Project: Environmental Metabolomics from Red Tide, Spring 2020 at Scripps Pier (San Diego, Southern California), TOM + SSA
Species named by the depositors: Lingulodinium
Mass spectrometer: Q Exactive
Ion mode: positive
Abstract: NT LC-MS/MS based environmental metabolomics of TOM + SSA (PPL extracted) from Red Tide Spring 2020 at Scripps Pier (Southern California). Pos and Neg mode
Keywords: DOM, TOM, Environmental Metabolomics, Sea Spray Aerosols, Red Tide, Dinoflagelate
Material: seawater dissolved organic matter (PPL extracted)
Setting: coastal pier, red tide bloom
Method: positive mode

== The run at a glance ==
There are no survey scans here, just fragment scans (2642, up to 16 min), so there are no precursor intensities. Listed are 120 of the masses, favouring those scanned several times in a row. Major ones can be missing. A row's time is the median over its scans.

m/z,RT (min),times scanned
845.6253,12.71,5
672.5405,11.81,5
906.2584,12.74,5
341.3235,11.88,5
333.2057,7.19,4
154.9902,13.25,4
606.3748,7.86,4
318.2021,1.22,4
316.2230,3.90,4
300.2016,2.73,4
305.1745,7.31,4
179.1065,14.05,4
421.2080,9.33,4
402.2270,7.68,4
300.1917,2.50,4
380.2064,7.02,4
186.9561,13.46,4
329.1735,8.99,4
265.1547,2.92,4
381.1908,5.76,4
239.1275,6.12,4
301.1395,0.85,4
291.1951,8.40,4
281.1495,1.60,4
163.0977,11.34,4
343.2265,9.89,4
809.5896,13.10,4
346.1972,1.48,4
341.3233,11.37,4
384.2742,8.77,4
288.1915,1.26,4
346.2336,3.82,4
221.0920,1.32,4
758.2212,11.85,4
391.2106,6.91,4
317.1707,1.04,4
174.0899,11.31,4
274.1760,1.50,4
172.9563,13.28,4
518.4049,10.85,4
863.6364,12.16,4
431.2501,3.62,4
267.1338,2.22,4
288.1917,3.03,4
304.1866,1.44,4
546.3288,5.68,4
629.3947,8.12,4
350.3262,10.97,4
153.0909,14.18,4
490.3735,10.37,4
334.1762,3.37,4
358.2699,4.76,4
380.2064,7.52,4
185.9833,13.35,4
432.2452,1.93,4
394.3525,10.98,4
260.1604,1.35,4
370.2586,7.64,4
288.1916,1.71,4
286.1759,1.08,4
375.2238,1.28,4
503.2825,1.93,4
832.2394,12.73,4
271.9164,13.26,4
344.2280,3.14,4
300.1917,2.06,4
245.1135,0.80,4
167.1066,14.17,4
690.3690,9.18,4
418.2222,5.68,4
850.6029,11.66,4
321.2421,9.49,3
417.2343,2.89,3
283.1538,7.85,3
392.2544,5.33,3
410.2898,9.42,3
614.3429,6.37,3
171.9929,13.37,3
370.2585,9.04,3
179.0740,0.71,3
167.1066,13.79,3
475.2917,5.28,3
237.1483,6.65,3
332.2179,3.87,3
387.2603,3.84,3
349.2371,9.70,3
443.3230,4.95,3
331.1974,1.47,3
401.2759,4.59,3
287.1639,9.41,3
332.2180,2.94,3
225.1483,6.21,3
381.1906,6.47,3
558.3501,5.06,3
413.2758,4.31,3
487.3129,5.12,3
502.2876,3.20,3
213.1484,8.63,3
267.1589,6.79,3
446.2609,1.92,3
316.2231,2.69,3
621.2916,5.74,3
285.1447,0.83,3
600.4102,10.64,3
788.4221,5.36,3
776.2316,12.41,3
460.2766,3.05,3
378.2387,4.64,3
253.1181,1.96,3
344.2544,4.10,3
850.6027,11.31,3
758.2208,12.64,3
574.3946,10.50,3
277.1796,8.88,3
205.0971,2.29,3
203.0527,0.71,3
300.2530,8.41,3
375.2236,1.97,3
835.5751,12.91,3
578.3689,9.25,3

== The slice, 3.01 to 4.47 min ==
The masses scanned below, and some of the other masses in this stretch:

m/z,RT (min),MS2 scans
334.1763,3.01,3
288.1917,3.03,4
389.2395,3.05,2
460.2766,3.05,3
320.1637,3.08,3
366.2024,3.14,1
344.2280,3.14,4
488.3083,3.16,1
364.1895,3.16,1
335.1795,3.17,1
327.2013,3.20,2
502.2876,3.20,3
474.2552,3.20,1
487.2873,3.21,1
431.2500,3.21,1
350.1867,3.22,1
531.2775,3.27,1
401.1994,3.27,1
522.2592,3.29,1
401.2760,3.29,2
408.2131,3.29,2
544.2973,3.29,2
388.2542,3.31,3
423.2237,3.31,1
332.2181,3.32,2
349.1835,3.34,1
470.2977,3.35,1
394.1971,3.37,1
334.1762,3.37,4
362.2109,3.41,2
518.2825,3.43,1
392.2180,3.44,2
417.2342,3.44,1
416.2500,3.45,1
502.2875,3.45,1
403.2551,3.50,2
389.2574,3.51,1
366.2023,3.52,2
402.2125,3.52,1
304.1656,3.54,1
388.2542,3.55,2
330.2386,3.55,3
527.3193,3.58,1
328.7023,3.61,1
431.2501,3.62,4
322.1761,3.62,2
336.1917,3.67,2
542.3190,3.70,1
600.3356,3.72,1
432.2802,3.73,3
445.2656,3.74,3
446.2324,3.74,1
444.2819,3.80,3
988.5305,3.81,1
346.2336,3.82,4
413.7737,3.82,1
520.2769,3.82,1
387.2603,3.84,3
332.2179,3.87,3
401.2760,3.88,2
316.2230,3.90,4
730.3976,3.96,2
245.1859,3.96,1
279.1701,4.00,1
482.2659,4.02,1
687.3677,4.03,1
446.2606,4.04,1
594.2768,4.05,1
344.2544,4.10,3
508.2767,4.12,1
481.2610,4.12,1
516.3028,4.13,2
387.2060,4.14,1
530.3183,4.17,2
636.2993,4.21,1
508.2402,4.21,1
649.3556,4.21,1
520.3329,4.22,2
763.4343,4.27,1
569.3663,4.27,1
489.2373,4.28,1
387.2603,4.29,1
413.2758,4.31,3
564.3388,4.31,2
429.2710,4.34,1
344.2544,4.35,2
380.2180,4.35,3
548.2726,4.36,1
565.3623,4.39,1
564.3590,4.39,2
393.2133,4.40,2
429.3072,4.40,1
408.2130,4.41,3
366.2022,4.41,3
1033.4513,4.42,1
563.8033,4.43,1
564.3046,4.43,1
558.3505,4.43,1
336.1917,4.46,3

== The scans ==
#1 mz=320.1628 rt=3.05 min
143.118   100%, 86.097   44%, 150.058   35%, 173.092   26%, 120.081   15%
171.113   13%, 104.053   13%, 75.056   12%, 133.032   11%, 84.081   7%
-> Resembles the [M+H]+ spectrum of Leu-met (CSCCC(NC(=O)C(N)CC(C)C)C(=O)O, m/z 263.1424); the precursor differs by +C2H3NO. Formula C13H25N3O4S, [M+H]+. The formula is firmer than the structure.
Fragment ions: 173.092 C7H13N2O3+ loss of C6H13NOS; 150.058 C5H12NO2S+ loss of C8H14N2O2; 143.118 C7H15N2O+ loss of C6H11NO3S; 133.032 C5H9O2S+ loss of C8H17N3O2; 104.053 C4H10NS+; 86.097 C5H12N+; 84.081 C5H10N+

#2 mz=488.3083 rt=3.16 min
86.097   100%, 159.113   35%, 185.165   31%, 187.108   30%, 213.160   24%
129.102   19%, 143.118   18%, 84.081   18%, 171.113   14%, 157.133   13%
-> Likely formula C22H41N5O7 ([M+H]+, ion C22H42N5O7+). Likely class: Polypeptides.
Fragment ions: 213.160 C11H21N2O2+; 187.108 C8H15N2O3+; 185.165 C10H21N2O+; 171.113 C8H15N2O2+; 159.113 C7H15N2O2+; 157.133 C8H17N2O+; 143.118 C7H15N2O+; 129.102 C6H13N2O+; 86.097 C5H12N+; 84.081 C5H10N+

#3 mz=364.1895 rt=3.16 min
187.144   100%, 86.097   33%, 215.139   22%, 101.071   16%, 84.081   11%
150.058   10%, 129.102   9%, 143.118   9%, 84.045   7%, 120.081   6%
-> [M+H]+ of C15H29N3O5S; a weak lead is Leu-Thr-Met, CSCCC(NC(=O)C(NC(=O)C(N)CC(C)C)C(C)O)C(=O)O or something close to it. Likely class: Polypeptides.
Fragment ions: 215.139 C10H19N2O3+ loss of C5H11NO2S; 187.144 C9H19N2O2+ loss of C6H11NO3S; 150.058 C5H12NO2S+; 143.118 C7H15N2O+; 129.102 C6H13N2O+; 101.071 C4H9N2O+; 86.097 C5H12N+; 84.081 C5H10N+; 84.045 C4H6NO+

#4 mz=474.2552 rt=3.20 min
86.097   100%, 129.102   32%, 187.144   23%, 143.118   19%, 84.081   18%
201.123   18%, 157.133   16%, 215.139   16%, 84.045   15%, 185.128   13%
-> Likely formula C20H35N5O8 ([M+H]+, ion C20H36N5O8+).
Fragment ions: 215.139 C10H19N2O3+; 201.123 C9H17N2O3+; 187.144 C9H19N2O2+; 185.128 C9H17N2O2+; 157.133 C8H17N2O+; 143.118 C7H15N2O+; 129.102 C6H13N2O+; 86.097 C5H12N+; 84.081 C5H10N+; 84.045 C4H6NO+

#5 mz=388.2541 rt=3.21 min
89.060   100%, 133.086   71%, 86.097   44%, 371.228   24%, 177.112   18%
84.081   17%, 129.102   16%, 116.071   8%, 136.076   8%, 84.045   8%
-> Composition C16H38NO9+; not identified further. Likely class: Organooxygen compounds.
Fragment ions: 371.228 C16H35O9+ loss of NH3; 177.112 C8H17O4+; 133.086 C6H13O3+; 89.060 C4H9O2+

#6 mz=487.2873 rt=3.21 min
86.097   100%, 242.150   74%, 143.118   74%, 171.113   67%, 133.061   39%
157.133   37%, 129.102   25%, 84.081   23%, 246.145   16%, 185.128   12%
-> Likely formula C21H38N6O7 ([M+H]+, ion C21H39N6O7+). Likely class: Polypeptides.
Fragment ions: 246.145 C10H20N3O4+; 242.150 C11H20N3O3+; 185.128 C9H17N2O2+; 171.113 C8H15N2O2+; 157.133 C8H17N2O+; 143.118 C7H15N2O+; 133.061 C4H9N2O3+; 129.102 C6H13N2O+; 86.097 C5H12N+; 84.081 C5H10N+

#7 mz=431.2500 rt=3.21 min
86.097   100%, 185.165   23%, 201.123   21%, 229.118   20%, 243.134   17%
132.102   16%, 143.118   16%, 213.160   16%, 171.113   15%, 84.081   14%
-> Likely formula C19H34N4O7 ([M+H]+, ion C19H35N4O7+).
Fragment ions: 243.134 C11H19N2O4+ loss of C8H16N2O3; 229.118 C10H17N2O4+; 213.160 C11H21N2O2+; 201.123 C9H17N2O3+; 185.165 C10H21N2O+; 171.113 C8H15N2O2+; 143.118 C7H15N2O+; 132.102 C6H14NO2+; 86.097 C5H12N+; 84.081 C5H10N+

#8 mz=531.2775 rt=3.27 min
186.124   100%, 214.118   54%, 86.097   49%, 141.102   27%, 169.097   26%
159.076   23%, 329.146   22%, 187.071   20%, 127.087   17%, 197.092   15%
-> Likely formula C22H38N6O9 ([M+H]+, ion C22H39N6O9+). Likely class: Carboxylic acids and derivatives.
Fragment ions: 329.146 C13H21N4O6+; 214.118 C9H16N3O3+; 197.092 C9H13N2O3+; 187.071 C7H11N2O4+; 186.124 C8H16N3O2+; 169.097 C8H13N2O2+; 159.076 C6H11N2O3+; 141.102 C7H13N2O+; 127.087 C6H11N2O+; 86.097 C5H12N+

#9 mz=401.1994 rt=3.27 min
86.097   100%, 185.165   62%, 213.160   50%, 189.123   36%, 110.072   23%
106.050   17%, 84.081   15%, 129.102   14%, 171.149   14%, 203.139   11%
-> Small ions: 171.149 C9H19N2O+, 129.102 C6H13N2O+, 110.072 C5H8N3+, 106.050 C3H8NO3+, 86.097 C5H12N+. Formula: undetermined. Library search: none.

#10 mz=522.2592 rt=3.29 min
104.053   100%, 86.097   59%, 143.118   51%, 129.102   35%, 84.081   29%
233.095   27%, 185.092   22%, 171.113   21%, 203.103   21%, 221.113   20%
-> Likely formula C21H39N5O8S ([M+H]+, ion C21H40N5O8S+).
Fragment ions: 221.113 C8H17N2O5+; 203.103 C8H15N2O4+; 185.092 C8H13N2O3+; 171.113 C8H15N2O2+; 143.118 C7H15N2O+; 129.102 C6H13N2O+; 104.053 C4H10NS+; 86.097 C5H12N+; 84.081 C5H10N+

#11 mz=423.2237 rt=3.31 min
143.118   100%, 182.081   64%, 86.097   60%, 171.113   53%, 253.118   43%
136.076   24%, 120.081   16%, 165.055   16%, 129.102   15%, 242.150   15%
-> Likely formula C20H30N4O6 ([M+H]+, ion C20H31N4O6+).
Fragment ions: 253.118 C12H17N2O4+ loss of C8H14N2O2; 242.150 C11H20N3O3+ loss of C9H11NO3; 182.081 C9H12NO3+; 171.113 C8H15N2O2+; 165.055 C9H9O3+; 143.118 C7H15N2O+; 136.076 C8H10NO+; 129.102 C6H13N2O+; 86.097 C5H12N+

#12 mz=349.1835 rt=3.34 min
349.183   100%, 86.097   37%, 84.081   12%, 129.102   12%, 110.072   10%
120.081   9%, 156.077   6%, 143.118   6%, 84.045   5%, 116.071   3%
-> Small ions: 156.077 C6H10N3O2+, 143.118 C7H15N2O+, 129.102 C6H13N2O+, 116.071 C5H10NO2+, 110.072 C5H8N3+. Formula: undetermined. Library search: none.

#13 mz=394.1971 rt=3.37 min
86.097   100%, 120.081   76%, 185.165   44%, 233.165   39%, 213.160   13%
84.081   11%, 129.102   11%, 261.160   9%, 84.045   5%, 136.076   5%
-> Likely formula C19H27N3O6 ([M+H]+, ion C19H28N3O6+). Likely class: Carboxylic acids and derivatives.
Fragment ions: 261.160 C15H21N2O2+ loss of C4H7NO4; 233.165 C14H21N2O+ loss of C5H7NO5; 213.160 C11H21N2O2+ loss of C8H7NO4; 185.165 C10H21N2O+; 136.076 C8H10NO+; 129.102 C6H13N2O+; 86.097 C5H12N+; 84.081 C5H10N+; 84.045 C4H6NO+
Ranked candidates for C19H27N3O6 [M+H]+: Ile-Phe-Asp, CCC(C)C(N)C(=O)NC(Cc1ccccc1)C(=O)NC(CC(=O)O)C(=O)O (0.51); Leu-Phe-Asp, CC(C)CC(N)C(=O)NC(Cc1ccccc1)C(=O)NC(CC(=O)O)C(=O)O (0.09); something else (0.40)

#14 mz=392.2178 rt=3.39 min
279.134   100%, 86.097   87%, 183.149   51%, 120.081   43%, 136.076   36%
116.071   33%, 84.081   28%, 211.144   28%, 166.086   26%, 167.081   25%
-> Likely formula C20H29N3O5 ([M+H]+, ion C20H30N3O5+).
Fragment ions: 279.134 C14H19N2O4+ loss of C6H11NO; 211.144 C11H19N2O2+ loss of C9H11NO3; 183.149 C10H19N2O+; 167.081 C8H11N2O2+; 166.086 C9H12NO2+; 136.076 C8H10NO+; 116.071 C5H10NO2+; 86.097 C5H12N+; 84.081 C5H10N+

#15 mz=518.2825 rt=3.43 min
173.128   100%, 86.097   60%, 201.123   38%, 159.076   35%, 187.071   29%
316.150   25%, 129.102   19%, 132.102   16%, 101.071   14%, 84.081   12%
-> Likely formula C22H39N5O9 ([M+H]+, ion C22H40N5O9+).
Fragment ions: 316.150 C13H22N3O6+; 201.123 C9H17N2O3+; 187.071 C7H11N2O4+; 173.128 C8H17N2O2+; 159.076 C6H11N2O3+; 132.102 C6H14NO2+; 129.102 C6H13N2O+; 101.071 C4H9N2O+; 86.097 C5H12N+; 84.081 C5H10N+

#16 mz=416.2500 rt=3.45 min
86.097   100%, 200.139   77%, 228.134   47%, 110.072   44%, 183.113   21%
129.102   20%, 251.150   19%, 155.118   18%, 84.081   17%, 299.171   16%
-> Likely formula C18H33N5O6 ([M+H]+, ion C18H34N5O6+). Likely class: Polypeptides.
Fragment ions: 299.171 C13H23N4O4+ loss of C5H11NO2; 228.134 C10H18N3O3+ loss of C8H16N2O3; 200.139 C9H18N3O2+; 183.113 C9H15N2O2+; 155.118 C8H15N2O+; 129.102 C6H13N2O+; 110.072 C5H8N3+; 86.097 C5H12N+; 84.081 C5H10N+

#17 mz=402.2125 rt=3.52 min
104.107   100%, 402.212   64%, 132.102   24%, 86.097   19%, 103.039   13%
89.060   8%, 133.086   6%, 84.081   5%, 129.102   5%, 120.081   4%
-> Likely formula C19H31NO8 ([M+H]+, ion C19H32NO8+). A better scan would help confirm this.
Fragment ions: 402.212 C19H32NO8+ precursor; 133.086 C6H13O3+; 132.102 C6H14NO2+; 104.107 C5H14NO+; 103.039 C4H7O3+; 89.060 C4H9O2+; 86.097 C5H12N+; 84.081 C5H10N+
Ranked candidates for C19H31NO8 [M+H]+: CC1(C)CC(OC(=O)CCC(=O)O)CC(C)(C)N1CCOC(=O)CCC(=O)O (in silico) (0.16); something else (0.84)

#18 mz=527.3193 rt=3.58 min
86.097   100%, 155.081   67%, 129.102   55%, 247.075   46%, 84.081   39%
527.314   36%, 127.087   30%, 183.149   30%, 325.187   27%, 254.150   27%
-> Small ions: 155.081 C7H11N2O2+, 129.102 C6H13N2O+, 127.087 C6H11N2O+, 86.097 C5H12N+. Formula: undetermined. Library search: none.

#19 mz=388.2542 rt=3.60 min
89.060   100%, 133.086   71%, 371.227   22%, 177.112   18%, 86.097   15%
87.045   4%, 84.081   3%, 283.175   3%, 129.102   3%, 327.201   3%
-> Likely Octaethylene glycol, OCCOCCOCCOCCOCCOCCOCCOCCO (C16H34O9, [M+NH4]+). Likely class: Organooxygen compounds.
Fragment ions: 371.227 C16H35O9+ loss of NH3; 177.112 C8H17O4+ (*CCOCCOCCOCCO); 133.086 C6H13O3+ (*CCOCCOCCO); 89.060 C4H9O2+ (*CCOCCO); 87.045 C4H7O2+
Ranked candidates for C16H34O9 [M+NH4]+: Octaethylene glycol, OCCOCCOCCOCCOCCOCCOCCOCCO (0.89); something else (0.11)

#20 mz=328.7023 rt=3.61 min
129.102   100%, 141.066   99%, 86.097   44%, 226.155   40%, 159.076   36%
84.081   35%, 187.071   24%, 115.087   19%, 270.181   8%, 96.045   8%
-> Small ions: 115.087 C5H11N2O+, 96.045 C5H6NO+, 86.097 C5H12N+, 84.081 C5H10N+. Formula: undetermined. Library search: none.

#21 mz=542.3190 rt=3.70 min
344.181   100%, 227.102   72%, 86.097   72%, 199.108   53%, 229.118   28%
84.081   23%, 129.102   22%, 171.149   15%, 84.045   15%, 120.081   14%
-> Likely formula C25H43N5O8 ([M+H]+, ion C25H44N5O8+).
Fragment ions: 344.181 C15H26N3O6+ loss of C10H18N2O2; 229.118 C10H17N2O4+; 227.102 C10H15N2O4+; 199.108 C9H15N2O3+; 171.149 C9H19N2O+; 129.102 C6H13N2O+; 86.097 C5H12N+; 84.081 C5H10N+; 84.045 C4H6NO+
Ranked candidates for C25H43N5O8 [M+H]+: CC(C)C(N)C(=O)NC(C(=O)N1CCCC1C(=O)NC(CCC(=O)O)C(=O)NC(C(=O)O)C(C)C)C(C)C (in silico) (0.10); something else (0.90)

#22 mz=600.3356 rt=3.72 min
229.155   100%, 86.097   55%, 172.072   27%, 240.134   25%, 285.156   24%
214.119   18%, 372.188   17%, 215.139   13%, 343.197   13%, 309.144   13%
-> Likely formula C26H45N7O9 ([M+H]+, ion C26H46N7O9+).
Fragment ions: 372.188 C15H26N5O6+; 309.144 C15H21N2O5+; 285.156 C12H21N4O4+; 240.134 C11H18N3O3+; 229.155 C11H21N2O3+; 215.139 C10H19N2O3+; 214.119 C9H16N3O3+; 172.072 C6H10N3O3+; 86.097 C5H12N+

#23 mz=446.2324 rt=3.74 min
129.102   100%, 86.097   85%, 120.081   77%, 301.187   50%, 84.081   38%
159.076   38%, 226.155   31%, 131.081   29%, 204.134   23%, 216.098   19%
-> Small ions: 159.076 C6H11N2O3+, 131.081 C5H11N2O2+, 129.102 C6H13N2O+, 86.097 C5H12N+, 84.081 C5H10N+. Formula: undetermined. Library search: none.

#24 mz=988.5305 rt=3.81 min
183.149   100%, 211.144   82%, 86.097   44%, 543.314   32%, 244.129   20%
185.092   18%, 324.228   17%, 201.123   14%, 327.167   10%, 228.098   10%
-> Small ions: 86.097 C5H12N+. Formula: undetermined. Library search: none.

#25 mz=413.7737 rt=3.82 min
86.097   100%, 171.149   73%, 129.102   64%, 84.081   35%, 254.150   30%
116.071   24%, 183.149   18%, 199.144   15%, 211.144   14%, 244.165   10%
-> Small ions: 171.149 C9H19N2O+, 129.102 C6H13N2O+, 116.071 C5H10NO2+, 86.097 C5H12N+, 84.081 C5H10N+. Formula: undetermined. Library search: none.

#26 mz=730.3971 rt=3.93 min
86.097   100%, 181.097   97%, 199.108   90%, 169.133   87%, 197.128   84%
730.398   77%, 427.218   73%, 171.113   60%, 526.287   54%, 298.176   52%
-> Likely formula C32H55N7O12 ([M+H]+, ion C32H56N7O12+).
Fragment ions: 730.398 C32H56N7O12+ precursor; 298.176 C14H24N3O4+; 199.108 C9H15N2O3+; 197.128 C10H17N2O2+; 181.097 C9H13N2O2+; 171.113 C8H15N2O2+; 169.133 C9H17N2O+; 86.097 C5H12N+

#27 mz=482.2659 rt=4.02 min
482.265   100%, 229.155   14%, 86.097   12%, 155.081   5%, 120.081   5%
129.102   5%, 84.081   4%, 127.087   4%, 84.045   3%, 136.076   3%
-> Small ions: 155.081 C7H11N2O2+, 136.076 C8H10NO+, 129.102 C6H13N2O+, 127.087 C6H11N2O+, 86.097 C5H12N+, 84.081 C5H10N+, 84.045 C4H6NO+. Formula: undetermined. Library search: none.

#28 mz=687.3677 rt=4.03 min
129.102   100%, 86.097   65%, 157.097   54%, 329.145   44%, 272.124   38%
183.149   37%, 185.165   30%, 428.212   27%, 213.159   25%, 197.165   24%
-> Small ions: 157.097 C7H13N2O2+, 129.102 C6H13N2O+, 86.097 C5H12N+. Formula: undetermined. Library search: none.

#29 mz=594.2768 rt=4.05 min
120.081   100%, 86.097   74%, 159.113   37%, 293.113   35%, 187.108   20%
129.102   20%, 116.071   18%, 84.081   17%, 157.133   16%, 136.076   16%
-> Small ions: 159.113 C7H15N2O2+, 157.133 C8H17N2O+, 136.076 C8H10NO+, 129.102 C6H13N2O+, 116.071 C5H10NO2+, 86.097 C5H12N+, 84.081 C5H10N+. Formula: undetermined. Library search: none.

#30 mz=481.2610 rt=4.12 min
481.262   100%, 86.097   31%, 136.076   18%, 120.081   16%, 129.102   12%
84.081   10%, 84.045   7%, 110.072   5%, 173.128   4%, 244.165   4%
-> Ion formula probably C21H38N4NaO7+. This ion alone may not settle the call.
Fragment ions: 481.262 C21H38N4NaO7+ precursor; 244.165 C11H22N3O3+; 173.128 C8H17N2O2+; 136.076 C8H10NO+; 129.102 C6H13N2O+; 110.072 C5H8N3+; 86.097 C5H12N+; 84.081 C5H10N+; 84.045 C4H6NO+

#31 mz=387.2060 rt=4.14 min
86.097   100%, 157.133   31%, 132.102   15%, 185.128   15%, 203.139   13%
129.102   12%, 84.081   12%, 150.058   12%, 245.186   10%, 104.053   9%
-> Small ions: 157.133 C8H17N2O+, 132.102 C6H14NO2+, 129.102 C6H13N2O+, 86.097 C5H12N+. Formula candidates: C17H31N4O4S+ 0.33. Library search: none.

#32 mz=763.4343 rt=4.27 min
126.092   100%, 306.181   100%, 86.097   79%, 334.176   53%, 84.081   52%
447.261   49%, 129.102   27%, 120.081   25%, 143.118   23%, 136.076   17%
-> Small ions: 143.118 C7H15N2O+, 136.076 C8H10NO+, 129.102 C6H13N2O+, 126.092 C7H12NO+. Formula: undetermined. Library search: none.

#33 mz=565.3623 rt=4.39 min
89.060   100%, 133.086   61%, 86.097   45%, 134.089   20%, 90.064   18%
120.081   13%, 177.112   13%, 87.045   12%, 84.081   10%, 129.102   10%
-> Ion formula probably C24H54NO13+. The selected precursor is its M+1 isotope peak.

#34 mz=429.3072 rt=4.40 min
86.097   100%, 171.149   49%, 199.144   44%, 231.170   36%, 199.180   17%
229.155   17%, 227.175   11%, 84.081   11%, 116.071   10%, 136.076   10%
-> Likely formula C21H40N4O5 ([M+H]+, ion C21H41N4O5+).
Fragment ions: 231.170 C11H23N2O3+ loss of C10H18N2O2; 229.155 C11H21N2O3+; 227.175 C12H23N2O2+; 199.180 C11H23N2O+; 199.144 C10H19N2O2+; 171.149 C9H19N2O+; 136.076 C8H10NO+; 116.071 C5H10NO2+; 86.097 C5H12N+; 84.081 C5H10N+

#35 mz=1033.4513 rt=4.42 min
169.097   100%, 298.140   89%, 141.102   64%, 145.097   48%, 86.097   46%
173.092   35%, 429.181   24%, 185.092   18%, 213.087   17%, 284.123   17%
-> Small ions: 173.092 C7H13N2O3+, 169.097 C8H13N2O2+, 145.097 C6H13N2O2+, 141.102 C7H13N2O+, 86.097 C5H12N+. Formula: undetermined. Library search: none.

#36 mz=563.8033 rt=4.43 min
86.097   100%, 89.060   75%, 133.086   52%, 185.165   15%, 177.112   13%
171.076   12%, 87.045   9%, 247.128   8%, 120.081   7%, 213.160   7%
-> Small ions: 171.076 C7H11N2O3+, 133.086 C6H13O3+, 89.060 C4H9O2+, 87.045 C4H7O2+, 86.097 C5H12N+. Formula: undetermined. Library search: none.

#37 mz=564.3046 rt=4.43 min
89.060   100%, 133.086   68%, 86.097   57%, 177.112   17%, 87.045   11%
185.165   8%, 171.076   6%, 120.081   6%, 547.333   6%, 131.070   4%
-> Small ions: 171.076 C7H11N2O3+, 133.086 C6H13O3+, 89.060 C4H9O2+, 87.045 C4H7O2+, 86.097 C5H12N+. Formula: undetermined. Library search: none.

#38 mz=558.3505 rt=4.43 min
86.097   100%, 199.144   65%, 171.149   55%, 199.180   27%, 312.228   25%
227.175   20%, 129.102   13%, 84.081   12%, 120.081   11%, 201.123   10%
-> Small ions: 171.149 C9H19N2O+, 129.102 C6H13N2O+, 86.097 C5H12N+. Formula: undetermined. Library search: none.

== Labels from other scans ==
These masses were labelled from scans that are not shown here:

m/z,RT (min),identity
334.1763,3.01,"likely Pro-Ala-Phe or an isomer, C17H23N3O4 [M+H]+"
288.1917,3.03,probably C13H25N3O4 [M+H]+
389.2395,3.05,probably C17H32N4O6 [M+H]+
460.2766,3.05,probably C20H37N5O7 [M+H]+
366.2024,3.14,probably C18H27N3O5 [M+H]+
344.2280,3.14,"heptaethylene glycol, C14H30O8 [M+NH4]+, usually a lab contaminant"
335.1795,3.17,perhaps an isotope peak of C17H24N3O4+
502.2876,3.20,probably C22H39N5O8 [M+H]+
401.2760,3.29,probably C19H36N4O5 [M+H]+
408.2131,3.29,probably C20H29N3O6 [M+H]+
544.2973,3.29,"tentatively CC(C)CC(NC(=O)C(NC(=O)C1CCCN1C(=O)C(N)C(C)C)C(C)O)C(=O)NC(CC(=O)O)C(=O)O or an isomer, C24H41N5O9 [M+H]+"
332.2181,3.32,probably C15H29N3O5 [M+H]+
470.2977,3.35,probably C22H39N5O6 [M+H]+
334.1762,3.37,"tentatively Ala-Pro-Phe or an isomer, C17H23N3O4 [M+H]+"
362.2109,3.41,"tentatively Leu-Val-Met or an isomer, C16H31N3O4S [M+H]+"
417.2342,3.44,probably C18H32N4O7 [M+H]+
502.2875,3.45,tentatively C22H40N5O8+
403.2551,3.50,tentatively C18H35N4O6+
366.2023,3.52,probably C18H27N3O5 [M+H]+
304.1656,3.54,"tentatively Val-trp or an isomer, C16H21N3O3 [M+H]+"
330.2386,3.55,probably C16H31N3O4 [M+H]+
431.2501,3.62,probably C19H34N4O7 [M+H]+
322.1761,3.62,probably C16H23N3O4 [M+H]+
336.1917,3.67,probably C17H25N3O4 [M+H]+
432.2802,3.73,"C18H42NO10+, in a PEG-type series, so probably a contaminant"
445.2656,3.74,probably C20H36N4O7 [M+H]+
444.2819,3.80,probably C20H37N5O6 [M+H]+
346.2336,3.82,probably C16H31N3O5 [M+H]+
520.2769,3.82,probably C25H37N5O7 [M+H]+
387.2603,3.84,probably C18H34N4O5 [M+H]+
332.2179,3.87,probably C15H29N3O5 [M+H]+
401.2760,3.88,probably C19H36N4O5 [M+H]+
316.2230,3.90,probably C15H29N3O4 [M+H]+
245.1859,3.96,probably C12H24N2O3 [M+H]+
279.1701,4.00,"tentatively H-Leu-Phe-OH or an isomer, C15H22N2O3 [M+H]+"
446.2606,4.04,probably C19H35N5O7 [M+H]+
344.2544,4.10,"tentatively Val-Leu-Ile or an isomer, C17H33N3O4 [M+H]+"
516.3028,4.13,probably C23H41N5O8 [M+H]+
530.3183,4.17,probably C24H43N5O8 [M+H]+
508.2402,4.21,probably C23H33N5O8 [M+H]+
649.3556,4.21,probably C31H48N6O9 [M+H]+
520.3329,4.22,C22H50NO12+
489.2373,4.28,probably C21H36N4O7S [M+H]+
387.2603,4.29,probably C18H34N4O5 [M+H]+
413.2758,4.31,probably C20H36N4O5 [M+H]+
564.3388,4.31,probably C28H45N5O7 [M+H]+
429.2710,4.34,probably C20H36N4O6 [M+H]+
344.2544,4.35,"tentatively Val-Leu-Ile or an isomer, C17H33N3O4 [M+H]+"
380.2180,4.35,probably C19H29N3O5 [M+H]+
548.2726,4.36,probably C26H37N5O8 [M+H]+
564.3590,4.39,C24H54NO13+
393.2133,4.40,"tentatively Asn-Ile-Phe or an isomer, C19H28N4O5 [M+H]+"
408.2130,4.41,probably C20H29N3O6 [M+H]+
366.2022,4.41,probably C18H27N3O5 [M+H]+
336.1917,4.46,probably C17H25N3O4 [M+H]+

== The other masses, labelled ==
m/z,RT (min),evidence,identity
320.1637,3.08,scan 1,probably C13H25N3O4S [M+H]+
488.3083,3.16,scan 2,probably C22H41N5O7 [M+H]+
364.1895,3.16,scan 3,"tentatively Leu-Thr-Met or an isomer, C15H29N3O5S [M+H]+"
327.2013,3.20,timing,"probably [M+H]+ of the molecule that gives 344.2280 (heptaethylene glycol), usually a lab contaminant"
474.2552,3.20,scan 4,probably C20H35N5O8 [M+H]+
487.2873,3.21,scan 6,probably C21H38N6O7 [M+H]+
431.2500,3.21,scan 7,probably C19H34N4O7 [M+H]+
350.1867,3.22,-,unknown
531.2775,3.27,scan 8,probably C22H38N6O9 [M+H]+
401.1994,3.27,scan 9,unknown
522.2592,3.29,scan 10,probably C21H39N5O8S [M+H]+
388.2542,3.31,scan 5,"C16H38NO9+, in a PEG-type series, so probably a contaminant"
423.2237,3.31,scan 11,probably C20H30N4O6 [M+H]+
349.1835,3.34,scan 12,unknown
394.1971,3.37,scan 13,probably C19H27N3O6 [M+H]+
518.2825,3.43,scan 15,probably C22H39N5O9 [M+H]+
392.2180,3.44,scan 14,probably C20H29N3O5 [M+H]+
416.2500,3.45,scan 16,probably C18H33N5O6 [M+H]+
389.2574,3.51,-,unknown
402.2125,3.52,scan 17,probably C19H31NO8 [M+H]+
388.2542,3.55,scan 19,"likely Octaethylene glycol, C16H34O9 [M+NH4]+, usually a lab contaminant"
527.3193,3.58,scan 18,unknown
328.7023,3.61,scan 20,unknown
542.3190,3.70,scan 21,probably C25H43N5O8 [M+H]+
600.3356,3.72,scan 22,probably C26H45N7O9 [M+H]+
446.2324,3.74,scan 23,unknown
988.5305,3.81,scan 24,unknown
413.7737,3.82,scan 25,unknown
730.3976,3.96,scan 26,probably C32H55N7O12 [M+H]+
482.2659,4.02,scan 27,unknown
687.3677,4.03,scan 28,unknown
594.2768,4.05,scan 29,unknown
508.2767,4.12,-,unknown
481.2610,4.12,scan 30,tentatively C21H38N4NaO7+
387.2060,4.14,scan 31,unknown
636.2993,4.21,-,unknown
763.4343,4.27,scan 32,unknown
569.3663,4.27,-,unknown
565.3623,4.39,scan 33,perhaps an isotope peak of C24H54NO13+
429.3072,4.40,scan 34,probably C21H40N4O5 [M+H]+
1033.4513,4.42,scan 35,unknown
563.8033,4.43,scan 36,unknown
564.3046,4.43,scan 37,unknown
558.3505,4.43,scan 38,unknown

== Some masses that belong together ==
- At 3.14 min, 2 masses probably come from one molecule, heptaethylene glycol (C14H30O8), usually a lab contaminant: 344.2280 [M+NH4]+ and 327.2013 [M+H]+.